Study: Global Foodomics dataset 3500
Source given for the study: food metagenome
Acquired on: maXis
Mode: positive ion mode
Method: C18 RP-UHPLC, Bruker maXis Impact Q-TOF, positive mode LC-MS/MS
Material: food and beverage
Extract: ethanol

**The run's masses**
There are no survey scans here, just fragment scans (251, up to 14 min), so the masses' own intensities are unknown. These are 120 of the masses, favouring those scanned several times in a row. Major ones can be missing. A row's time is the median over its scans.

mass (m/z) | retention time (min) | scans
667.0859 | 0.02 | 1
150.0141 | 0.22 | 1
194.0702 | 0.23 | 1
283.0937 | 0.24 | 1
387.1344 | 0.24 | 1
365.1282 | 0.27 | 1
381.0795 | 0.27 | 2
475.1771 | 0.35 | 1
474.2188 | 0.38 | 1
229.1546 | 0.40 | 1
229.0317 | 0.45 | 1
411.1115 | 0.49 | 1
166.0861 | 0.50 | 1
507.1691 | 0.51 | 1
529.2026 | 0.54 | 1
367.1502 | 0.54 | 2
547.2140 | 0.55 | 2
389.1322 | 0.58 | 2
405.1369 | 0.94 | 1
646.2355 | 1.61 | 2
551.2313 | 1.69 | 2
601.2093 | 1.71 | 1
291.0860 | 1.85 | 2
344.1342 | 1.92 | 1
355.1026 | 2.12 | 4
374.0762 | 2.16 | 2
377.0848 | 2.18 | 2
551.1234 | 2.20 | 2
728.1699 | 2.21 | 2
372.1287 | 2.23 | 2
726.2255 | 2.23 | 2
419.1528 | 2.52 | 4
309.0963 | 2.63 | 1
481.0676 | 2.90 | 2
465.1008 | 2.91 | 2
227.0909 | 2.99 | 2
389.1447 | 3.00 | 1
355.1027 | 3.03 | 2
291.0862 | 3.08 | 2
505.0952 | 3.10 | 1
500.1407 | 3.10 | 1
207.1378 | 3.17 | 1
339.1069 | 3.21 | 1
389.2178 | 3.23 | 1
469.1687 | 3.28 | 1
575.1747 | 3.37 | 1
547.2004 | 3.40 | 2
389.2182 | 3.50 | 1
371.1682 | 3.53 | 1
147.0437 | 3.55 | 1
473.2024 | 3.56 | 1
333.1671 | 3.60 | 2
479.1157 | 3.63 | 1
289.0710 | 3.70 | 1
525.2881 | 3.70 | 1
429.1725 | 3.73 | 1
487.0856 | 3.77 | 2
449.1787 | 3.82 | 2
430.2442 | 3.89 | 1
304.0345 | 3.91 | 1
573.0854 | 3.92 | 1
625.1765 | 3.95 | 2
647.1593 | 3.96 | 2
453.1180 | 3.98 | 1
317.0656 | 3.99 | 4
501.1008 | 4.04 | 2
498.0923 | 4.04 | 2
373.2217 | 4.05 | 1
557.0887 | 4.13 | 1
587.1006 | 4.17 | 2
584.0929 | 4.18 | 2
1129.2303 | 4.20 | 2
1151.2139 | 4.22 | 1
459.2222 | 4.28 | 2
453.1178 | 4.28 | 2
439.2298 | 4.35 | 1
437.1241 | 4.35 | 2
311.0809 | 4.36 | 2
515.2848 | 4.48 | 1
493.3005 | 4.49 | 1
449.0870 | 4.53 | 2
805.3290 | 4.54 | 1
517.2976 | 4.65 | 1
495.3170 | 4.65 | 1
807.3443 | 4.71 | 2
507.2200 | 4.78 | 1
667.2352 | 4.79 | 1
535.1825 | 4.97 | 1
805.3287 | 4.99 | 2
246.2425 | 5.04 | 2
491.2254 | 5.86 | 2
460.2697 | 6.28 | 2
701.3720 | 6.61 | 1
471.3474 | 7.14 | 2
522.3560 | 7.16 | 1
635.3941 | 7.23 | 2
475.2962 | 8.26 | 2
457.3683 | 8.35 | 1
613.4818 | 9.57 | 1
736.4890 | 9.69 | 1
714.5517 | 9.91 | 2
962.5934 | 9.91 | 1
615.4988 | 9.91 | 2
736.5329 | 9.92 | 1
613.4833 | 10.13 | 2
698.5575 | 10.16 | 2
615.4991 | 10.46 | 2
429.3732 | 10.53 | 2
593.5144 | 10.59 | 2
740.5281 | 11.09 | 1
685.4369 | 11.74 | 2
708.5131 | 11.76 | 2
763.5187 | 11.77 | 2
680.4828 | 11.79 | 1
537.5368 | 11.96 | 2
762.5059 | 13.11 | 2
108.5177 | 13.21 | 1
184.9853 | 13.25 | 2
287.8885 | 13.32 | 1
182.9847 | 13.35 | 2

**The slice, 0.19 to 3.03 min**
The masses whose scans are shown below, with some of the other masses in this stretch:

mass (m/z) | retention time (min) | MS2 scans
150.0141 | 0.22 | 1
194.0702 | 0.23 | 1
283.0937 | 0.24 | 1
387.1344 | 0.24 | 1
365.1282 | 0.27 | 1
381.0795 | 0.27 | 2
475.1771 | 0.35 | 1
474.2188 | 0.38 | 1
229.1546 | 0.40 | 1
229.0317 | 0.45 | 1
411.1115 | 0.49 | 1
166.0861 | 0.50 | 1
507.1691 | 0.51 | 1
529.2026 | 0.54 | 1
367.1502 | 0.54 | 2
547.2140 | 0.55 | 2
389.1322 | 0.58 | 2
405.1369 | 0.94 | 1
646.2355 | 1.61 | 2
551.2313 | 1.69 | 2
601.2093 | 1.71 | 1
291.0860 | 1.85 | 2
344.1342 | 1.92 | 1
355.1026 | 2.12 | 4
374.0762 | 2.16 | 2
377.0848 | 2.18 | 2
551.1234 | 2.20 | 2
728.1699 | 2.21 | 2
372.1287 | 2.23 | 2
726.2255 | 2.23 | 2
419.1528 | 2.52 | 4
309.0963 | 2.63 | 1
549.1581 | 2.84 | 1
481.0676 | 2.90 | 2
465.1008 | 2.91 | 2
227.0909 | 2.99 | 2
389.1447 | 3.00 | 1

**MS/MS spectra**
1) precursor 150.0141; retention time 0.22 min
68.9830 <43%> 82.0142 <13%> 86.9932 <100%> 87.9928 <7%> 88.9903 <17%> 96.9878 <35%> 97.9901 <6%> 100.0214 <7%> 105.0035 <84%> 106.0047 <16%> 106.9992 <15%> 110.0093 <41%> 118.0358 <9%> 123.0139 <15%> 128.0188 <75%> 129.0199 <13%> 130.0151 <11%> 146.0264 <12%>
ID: Reads as magnesium adduct ion (MgC4H7O3Na+).

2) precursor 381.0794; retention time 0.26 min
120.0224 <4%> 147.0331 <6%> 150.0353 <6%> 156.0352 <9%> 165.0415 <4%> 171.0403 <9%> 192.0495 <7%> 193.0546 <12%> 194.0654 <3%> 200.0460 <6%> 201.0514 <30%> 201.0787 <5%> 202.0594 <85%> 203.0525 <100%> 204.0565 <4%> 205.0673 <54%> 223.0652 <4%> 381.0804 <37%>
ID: Tentative composition C15H18NaO10+. This scan alone may not settle the call.
Peak assignments: m/z 201.0514 C10H10NaO3+ | m/z 202.0594 C10H11NaO3+• | m/z 203.0525 C6H12NaO6+ | m/z 381.0804 precursor

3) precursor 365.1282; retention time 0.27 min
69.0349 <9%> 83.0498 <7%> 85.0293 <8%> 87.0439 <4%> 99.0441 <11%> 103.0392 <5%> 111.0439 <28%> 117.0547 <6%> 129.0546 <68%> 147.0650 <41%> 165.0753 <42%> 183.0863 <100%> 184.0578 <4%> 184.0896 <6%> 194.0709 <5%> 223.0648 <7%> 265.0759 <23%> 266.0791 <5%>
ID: Fragments with one fitting formula: 129.0546 C6H9O3+, 117.0547 C5H9O3+, 103.0392 C4H7O3+, 99.0441 C5H7O2+, 85.0293 C4H5O2+, 83.0498 C5H7O+. No formula scored well. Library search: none.

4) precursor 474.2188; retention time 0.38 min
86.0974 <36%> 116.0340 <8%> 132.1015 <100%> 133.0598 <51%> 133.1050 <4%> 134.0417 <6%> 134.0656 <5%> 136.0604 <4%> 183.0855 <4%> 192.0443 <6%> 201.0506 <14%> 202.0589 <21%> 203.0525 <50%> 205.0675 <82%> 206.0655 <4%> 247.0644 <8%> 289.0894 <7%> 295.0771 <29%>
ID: Ion C19H32N5O9+, likely [M+H]+ of C19H31N5O9; structure open. Likely class: Polypeptides. This scan alone may not settle the call.
Peak assignments: m/z 86.0974 C5H12N+ | m/z 116.0340 C4H6NO3+ | m/z 132.1015 C6H14NO2+ | m/z 133.0598 C4H9N2O3+ | m/z 136.0604 C4H10NO4+ | m/z 201.0506 C7H9N2O5+ | m/z 202.0589 C7H10N2O5+• | m/z 203.0525 C6H9N3O5+• | m/z 295.0771 C9H15N2O9+
Ranked candidates for C19H31N5O9 [M+H]+: CC(C)C(N)C(=O)NC(CC(=O)O)C(=O)NCC(=O)N1CCCC1C(=O)NC(CO)C(=O)O (in silico): 14% | something else: 86%

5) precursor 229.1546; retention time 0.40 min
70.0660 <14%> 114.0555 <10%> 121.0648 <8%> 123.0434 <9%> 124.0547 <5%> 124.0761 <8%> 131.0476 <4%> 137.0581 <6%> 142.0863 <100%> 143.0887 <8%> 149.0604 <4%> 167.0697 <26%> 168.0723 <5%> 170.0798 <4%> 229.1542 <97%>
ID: The ion is C11H21N2O3+.
Peak assignments: m/z 70.0660 C4H8N+ | m/z 114.0555 C5H8NO2+ | m/z 121.0648 C8H9O+ | m/z 123.0434 C7H7O2+ | m/z 124.0761 C7H10NO+ | m/z 142.0863 C7H12NO2+ (loss of C4H9NO) | m/z 229.1542 precursor

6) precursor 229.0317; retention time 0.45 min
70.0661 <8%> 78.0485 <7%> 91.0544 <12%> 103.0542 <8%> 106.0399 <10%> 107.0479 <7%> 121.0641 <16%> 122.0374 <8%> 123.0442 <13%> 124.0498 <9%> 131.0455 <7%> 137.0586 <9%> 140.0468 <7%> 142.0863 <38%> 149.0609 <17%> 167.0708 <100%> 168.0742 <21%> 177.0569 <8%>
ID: Tentative composition C7H10NaO7+. Another ion of the same compound would help confirm this. Much of the strong signal is not assigned to this ion.

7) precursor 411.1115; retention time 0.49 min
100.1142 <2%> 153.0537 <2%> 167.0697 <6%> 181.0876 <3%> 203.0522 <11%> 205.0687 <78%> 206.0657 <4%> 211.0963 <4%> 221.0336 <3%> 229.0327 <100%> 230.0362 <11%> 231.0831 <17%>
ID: Tentative formulas, best first: C20H19N4O4S+, score 0.12. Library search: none.

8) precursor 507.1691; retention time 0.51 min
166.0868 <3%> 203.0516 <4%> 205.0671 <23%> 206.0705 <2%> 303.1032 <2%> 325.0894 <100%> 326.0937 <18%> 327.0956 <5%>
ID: No formula scored well. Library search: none.

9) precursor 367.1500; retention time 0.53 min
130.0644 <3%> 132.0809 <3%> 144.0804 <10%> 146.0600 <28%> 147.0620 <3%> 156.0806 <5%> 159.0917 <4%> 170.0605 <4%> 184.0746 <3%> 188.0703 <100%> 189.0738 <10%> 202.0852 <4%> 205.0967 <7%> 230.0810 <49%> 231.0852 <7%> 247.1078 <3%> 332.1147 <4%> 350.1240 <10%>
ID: Ion C17H23N2O7+, likely [M+H]+ of C17H22N2O7; structure open.
Peak assignments: m/z 144.0804 C10H10N+ | m/z 146.0600 C9H8NO+ | m/z 156.0806 C11H10N+ | m/z 159.0917 C10H11N2+ | m/z 188.0703 C11H10NO2+ | m/z 205.0967 C11H13N2O2+ | m/z 230.0810 C13H12NO3+ | m/z 350.1240 C17H20NO7+ (loss of NH3)
Ranked candidates for C17H22N2O7 [M+H]+: Tryptophan 2-C-mannoside, NC(Cc1c(C2OC(CO)C(O)C(O)C2O)[nH]c2ccccc12)C(=O)O: 29% | 1-beta-D-Glucopyranosyl-L-tryptophan, NC(Cc1cn(C2OC(CO)C(O)C(O)C2O)c2ccccc12)C(=O)O: 9% | NC(Cc1c[nH]c2ccccc12)C(=O)OC1C(O)OC(CO)C(O)C1O: 4% | something else: 58%

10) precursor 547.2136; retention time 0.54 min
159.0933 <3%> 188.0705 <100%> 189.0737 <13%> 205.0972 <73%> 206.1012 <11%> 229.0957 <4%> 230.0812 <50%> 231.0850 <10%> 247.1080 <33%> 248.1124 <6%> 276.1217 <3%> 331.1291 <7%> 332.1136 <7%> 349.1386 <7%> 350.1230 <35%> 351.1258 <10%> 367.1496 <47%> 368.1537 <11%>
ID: Tentative composition C23H35N2O13+. Another ion of the same compound would help confirm this.
Peak assignments: m/z 188.0705 C11H10NO2+ | m/z 205.0972 C11H13N2O2+ | m/z 230.0812 C13H12NO3+ | m/z 247.1080 C13H15N2O3+ | m/z 349.1386 C17H21N2O6+ | m/z 350.1230 C17H20NO7+ | m/z 367.1496 C17H23N2O7+

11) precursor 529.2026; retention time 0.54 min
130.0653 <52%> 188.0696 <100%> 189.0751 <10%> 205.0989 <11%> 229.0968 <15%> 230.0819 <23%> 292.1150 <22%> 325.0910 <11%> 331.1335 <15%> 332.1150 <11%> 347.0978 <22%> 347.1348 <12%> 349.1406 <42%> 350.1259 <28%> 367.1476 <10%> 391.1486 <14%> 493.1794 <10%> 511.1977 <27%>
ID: Ion C23H33N2O12+, likely [M+H]+ of C23H32N2O12; structure open.
Peak assignments: m/z 130.0653 C9H8N+ | m/z 188.0696 C11H10NO2+ | m/z 229.0968 C13H13N2O2+ | m/z 230.0819 C13H12NO3+ | m/z 325.0910 C15H17O8+ | m/z 332.1150 C20H16N2O3+• | m/z 347.0978 C14H19O10+ | m/z 347.1348 C15H23O9+ | m/z 349.1406 C17H21N2O6+ | m/z 350.1259 C20H18N2O4+• | m/z 391.1486 C19H23N2O7+ | m/z 493.1794 C23H29N2O10+ (loss of 2 H2O)

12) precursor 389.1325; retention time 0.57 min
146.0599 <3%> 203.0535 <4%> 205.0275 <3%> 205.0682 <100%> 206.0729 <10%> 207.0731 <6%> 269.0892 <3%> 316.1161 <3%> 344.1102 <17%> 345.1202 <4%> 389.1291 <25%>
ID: Elutes with scan 9, and together they fit one molecule, C17H22N2O7, as [M+H]+ there and [M+Na]+ here. [M+Na]+ of C17H22N2O7; a weak lead is 1-beta-D-Glucopyranosyl-L-tryptophan, NC(Cc1cn(C2OC(CO)C(O)C(O)C2O)c2ccccc12)C(=O)O or something close to it. Another ion of the same compound would help confirm this.
Peak assignments: m/z 205.0682 C6H14NaO6+ | m/z 344.1102 C16H19NNaO6+ (loss of CH3NO) | m/z 389.1291 precursor

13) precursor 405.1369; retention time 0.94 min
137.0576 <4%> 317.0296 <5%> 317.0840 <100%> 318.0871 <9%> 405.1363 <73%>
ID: Tentative composition C15H26NaO11+.
Peak assignments: m/z 137.0576 C6H10NaO2+ | m/z 317.0840 C11H18NaO9+ (loss of C4H8O2) | m/z 405.1363 precursor

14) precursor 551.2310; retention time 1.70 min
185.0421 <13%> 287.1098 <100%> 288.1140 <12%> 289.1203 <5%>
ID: Tentative composition C22H40NaO14+.
Peak assignments: m/z 185.0421 C6H10NaO5+ | m/z 287.1098 C11H20NaO7+

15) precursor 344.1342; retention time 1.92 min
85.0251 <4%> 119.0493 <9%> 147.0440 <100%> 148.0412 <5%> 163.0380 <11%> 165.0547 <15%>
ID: [M+NH4]+ of C15H18O8; a weak lead is Coumaroyl Hexoside, O=C(C=Cc1ccc(O)cc1)OC1OC(CO)C(O)C(O)C1O or something close to it. Likely class: Cinnamic acids and derivatives.
Peak assignments: m/z 119.0493 C8H7O+ | m/z 147.0440 C9H7O2+ | m/z 163.0380 C9H7O3+ | m/z 165.0547 C9H9O3+

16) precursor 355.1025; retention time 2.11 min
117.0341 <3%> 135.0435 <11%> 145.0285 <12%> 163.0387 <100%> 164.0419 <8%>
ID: [M+H]+, C16H18O9, O=C(C=Cc1ccc(O)c(O)c1)OC1CC(O)(C(=O)O)CC(O)C1O, Chlorogenic Acid [level 2] Could also be Cryptochlorogenic acid (O=C(C=Cc1ccc(O)c(O)c1)OC1C(O)CC(O)(C(=O)O)CC1O). Class: Organic oxygen compounds > Organooxygen compounds.
Peak assignments: m/z 117.0341 C8H5O+ | m/z 135.0435 C8H7O2+ | m/z 145.0285 C9H5O2+ | m/z 163.0387 C9H7O3+

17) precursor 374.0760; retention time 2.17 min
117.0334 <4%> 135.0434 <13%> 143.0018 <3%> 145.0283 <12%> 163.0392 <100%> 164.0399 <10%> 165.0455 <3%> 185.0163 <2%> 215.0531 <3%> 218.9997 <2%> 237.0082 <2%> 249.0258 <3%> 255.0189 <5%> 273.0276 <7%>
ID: No formula scored well. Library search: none.

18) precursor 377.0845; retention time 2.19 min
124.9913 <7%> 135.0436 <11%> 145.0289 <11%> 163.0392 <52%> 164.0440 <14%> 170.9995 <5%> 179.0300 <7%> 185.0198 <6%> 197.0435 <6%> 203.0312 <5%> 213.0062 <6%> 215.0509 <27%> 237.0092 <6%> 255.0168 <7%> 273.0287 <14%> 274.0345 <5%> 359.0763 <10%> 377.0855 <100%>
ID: Appears at about the same time as scan 16, and together they fit one molecule, C16H18O9, as [M+H]+ there and [M+Na]+ here. [M+Na]+ of C16H18O9: Chlorogenic Acid, O=C(C=Cc1ccc(O)c(O)c1)OC1CC(O)(C(=O)O)CC(O)C1O, or an isomer much like it.

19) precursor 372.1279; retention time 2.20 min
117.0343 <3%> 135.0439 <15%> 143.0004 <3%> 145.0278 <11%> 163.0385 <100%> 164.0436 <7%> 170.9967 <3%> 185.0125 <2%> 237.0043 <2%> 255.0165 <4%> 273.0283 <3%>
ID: Ion C16H22NO9+, likely [M+NH4]+ of C16H18O9; structure open. Likely class: Cinnamic acids and derivatives.
Peak assignments: m/z 135.0439 C8H7O2+ | m/z 145.0278 C9H5O2+ | m/z 163.0385 C9H7O3+

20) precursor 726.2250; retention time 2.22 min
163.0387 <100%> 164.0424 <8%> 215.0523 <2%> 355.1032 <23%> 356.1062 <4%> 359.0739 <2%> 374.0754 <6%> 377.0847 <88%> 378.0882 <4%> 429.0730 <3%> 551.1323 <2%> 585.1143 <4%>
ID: Elutes with scan 19, and together they fit one molecule, C16H18O9, as [M+NH4]+ there and [2M+NH4]+ here. Tentatively Chlorogenic Acid, O=C(C=Cc1ccc(O)c(O)c1)OC1CC(O)(C(=O)O)CC(O)C1O (C16H18O9, [2M+NH4]+). Another ion of the same compound would help confirm this.
Peak assignments: m/z 163.0387 C9H7O3+ | m/z 355.1032 C16H19O9+ | m/z 377.0847 C18H17O9+

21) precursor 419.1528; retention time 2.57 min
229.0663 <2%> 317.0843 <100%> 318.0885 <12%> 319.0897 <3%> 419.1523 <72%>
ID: Ion C16H28NaO11+, likely [M+Na]+ of C16H28O11; structure open.
Peak assignments: m/z 317.0843 C11H18NaO9+ | m/z 419.1523 precursor
Ranked candidates for C16H28O11 [M+Na]+: CCC(C)C(=O)OC1OC(COC2OCC(O)C(O)C2O)C(O)C(O)C1O: 14% | 1-(3-Methylbutanoyl)-6-apiosylglucose, CC(C)CC(=O)OC1OC(COC2OCC(O)(CO)C2O)C(O)C(O)C1O: 6% | something else: 80%

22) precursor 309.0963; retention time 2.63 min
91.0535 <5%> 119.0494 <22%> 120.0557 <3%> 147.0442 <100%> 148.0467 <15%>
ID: [M+H-H2O]+ of C15H18O8; a weak lead is O=C(C=Cc1ccc(O)cc1)OC1C(O)OC(CO)C(O)C1O or something close to it. Likely class: Cinnamic acids and derivatives.
Peak assignments: m/z 91.0535 C7H7+ | m/z 119.0494 C8H7O+ | m/z 147.0442 C9H7O2+

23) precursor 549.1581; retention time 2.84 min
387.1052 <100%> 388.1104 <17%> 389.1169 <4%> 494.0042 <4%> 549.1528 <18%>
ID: Tentative composition C24H30NaO13+. This scan alone may not settle the call.
Peak assignments: m/z 387.1052 C18H20NaO8+ | m/z 549.1528 precursor

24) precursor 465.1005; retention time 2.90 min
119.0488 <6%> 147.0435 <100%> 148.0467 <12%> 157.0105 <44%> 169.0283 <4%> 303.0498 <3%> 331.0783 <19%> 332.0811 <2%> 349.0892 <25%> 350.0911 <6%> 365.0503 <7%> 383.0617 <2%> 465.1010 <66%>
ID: Ion C19H22NaO12+, likely [M+Na]+ of C19H22O12; structure open.
Peak assignments: m/z 119.0488 C8H7O+ | m/z 147.0435 C9H7O2+ | m/z 157.0105 C4H6NaO5+ | m/z 331.0783 C15H16NaO7+ | m/z 349.0892 C15H18NaO8+ | m/z 365.0503 C16H13O10+ | m/z 465.1010 precursor
Ranked candidates for C19H22O12 [M+Na]+: O=C(O)CC(OC1OC(COC(=O)C=Cc2ccc(O)cc2)C(O)C(O)C1O)C(=O)O (in silico): 18% | O=C(O)CC(OC(=O)C=Cc1ccc(OC2OC(CO)C(O)C(O)C2O)cc1)C(=O)O (in silico): 4% | something else: 78%

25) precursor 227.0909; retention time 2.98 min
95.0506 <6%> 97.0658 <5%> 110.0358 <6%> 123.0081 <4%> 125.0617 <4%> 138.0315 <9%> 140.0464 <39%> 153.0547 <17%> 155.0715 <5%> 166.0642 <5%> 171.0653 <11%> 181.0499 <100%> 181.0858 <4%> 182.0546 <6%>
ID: The ion is C11H15O5+. Likely class: Organooxygen compounds.
Peak assignments: m/z 140.0464 C7H8O3+• | m/z 153.0547 C8H9O3+ (loss of C3H6O2) | m/z 171.0653 C8H11O4+ (loss of C3H4O) | m/z 181.0499 C9H9O4+ (loss of C2H6O)

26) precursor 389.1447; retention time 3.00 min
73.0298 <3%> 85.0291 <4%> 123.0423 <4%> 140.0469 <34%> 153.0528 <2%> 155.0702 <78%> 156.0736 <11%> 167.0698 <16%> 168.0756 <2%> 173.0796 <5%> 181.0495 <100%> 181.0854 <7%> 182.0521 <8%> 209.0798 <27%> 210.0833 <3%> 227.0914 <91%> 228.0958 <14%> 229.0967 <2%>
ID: [M+H]+ of C17H24O10; a weak lead is COc1cc(C(=O)CCOC2OC(CO)C(O)C(O)C2O)cc(OC)c1O or something close to it.
Peak assignments: m/z 85.0291 C4H5O2+ | m/z 140.0469 C7H8O3+• | m/z 155.0702 C8H11O3+ | m/z 167.0698 C9H11O3+ | m/z 181.0495 C9H9O4+ | m/z 181.0854 C10H13O3+ | m/z 209.0798 C11H13O4+ | m/z 227.0914 C11H15O5+
Ranked candidates for C17H24O10 [M+H]+: COc1cc(C(=O)CCOC2OC(CO)C(O)C(O)C2O)cc(OC)c1O: 22% | something else: 78%

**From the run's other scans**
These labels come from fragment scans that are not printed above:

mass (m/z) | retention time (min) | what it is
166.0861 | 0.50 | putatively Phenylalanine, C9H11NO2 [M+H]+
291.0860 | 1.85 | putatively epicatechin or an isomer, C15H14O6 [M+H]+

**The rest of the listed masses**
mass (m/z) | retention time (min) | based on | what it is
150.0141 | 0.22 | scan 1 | probably a magnesium adduct ion
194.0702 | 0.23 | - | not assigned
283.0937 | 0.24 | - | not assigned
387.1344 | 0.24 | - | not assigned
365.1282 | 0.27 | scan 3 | not assigned
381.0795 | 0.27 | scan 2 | tentatively C15H18NaO10+
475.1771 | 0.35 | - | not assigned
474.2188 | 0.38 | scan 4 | probably C19H31N5O9 [M+H]+
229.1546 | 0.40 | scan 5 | C11H21N2O3+
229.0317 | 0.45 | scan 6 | tentatively C7H10NaO7+ (the spectrum may be mixed)
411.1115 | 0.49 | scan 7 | not assigned
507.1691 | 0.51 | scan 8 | not assigned
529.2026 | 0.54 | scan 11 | probably C23H32N2O12 [M+H]+
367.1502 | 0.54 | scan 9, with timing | probably [M+H]+ of the molecule that gives 389.1322 (tentatively 1-beta-D-Glucopyranosyl-L-tryptophan or an isomer)
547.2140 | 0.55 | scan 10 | tentatively C23H35N2O13+
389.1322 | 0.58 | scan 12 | tentatively 1-beta-D-Glucopyranosyl-L-tryptophan or an isomer, C17H22N2O7 [M+Na]+
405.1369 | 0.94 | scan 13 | tentatively C15H26NaO11+
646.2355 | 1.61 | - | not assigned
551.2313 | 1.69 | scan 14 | tentatively C22H40NaO14+
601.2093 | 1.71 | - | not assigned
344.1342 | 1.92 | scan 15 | tentatively Coumaroyl Hexoside or an isomer, C15H18O8 [M+NH4]+
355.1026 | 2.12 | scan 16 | putatively Chlorogenic Acid or an isomer, C16H18O9 [M+H]+
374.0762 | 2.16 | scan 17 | not assigned
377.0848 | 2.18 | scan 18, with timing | probably [M+Na]+ of the molecule that gives 355.1026 (putatively Chlorogenic Acid or an isomer)
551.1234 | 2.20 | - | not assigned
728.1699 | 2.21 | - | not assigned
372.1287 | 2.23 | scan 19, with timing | probably [M+NH4]+ of the molecule that gives 726.2255 (tentatively Chlorogenic Acid)
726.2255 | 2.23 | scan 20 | tentatively Chlorogenic Acid, C16H18O9 [2M+NH4]+
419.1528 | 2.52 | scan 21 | probably C16H28O11 [M+Na]+
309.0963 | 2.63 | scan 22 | tentatively O=C(C=Cc1ccc(O)cc1)OC1C(O)OC(CO)C(O)C1O or an isomer, C15H18O8 [M+H-H2O]+
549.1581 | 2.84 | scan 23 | tentatively C24H30NaO13+
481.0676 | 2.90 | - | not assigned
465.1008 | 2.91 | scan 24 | probably C19H22O12 [M+Na]+
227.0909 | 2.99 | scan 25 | C11H15O5+
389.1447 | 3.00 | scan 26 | tentatively COc1cc(C(=O)CCOC2OC(CO)C(O)C(O)C2O)cc(OC)c1O or an isomer, C17H24O10 [M+H]+

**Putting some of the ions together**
- At 0.58 min, 2 masses probably come from one molecule, tentatively 1-beta-D-Glucopyranosyl-L-tryptophan or an isomer (C17H22N2O7): 389.1322 [M+Na]+ and 367.1502 [M+H]+.
- At 2.12 min, 2 masses probably come from one molecule, putatively Chlorogenic Acid or an isomer (C16H18O9): 355.1026 [M+H]+ and 377.0848 [M+Na]+.
- At 2.23 min, 2 masses probably come from one molecule, tentatively Chlorogenic Acid (C16H18O9): 726.2255 [2M+NH4]+ and 372.1287 [M+NH4]+.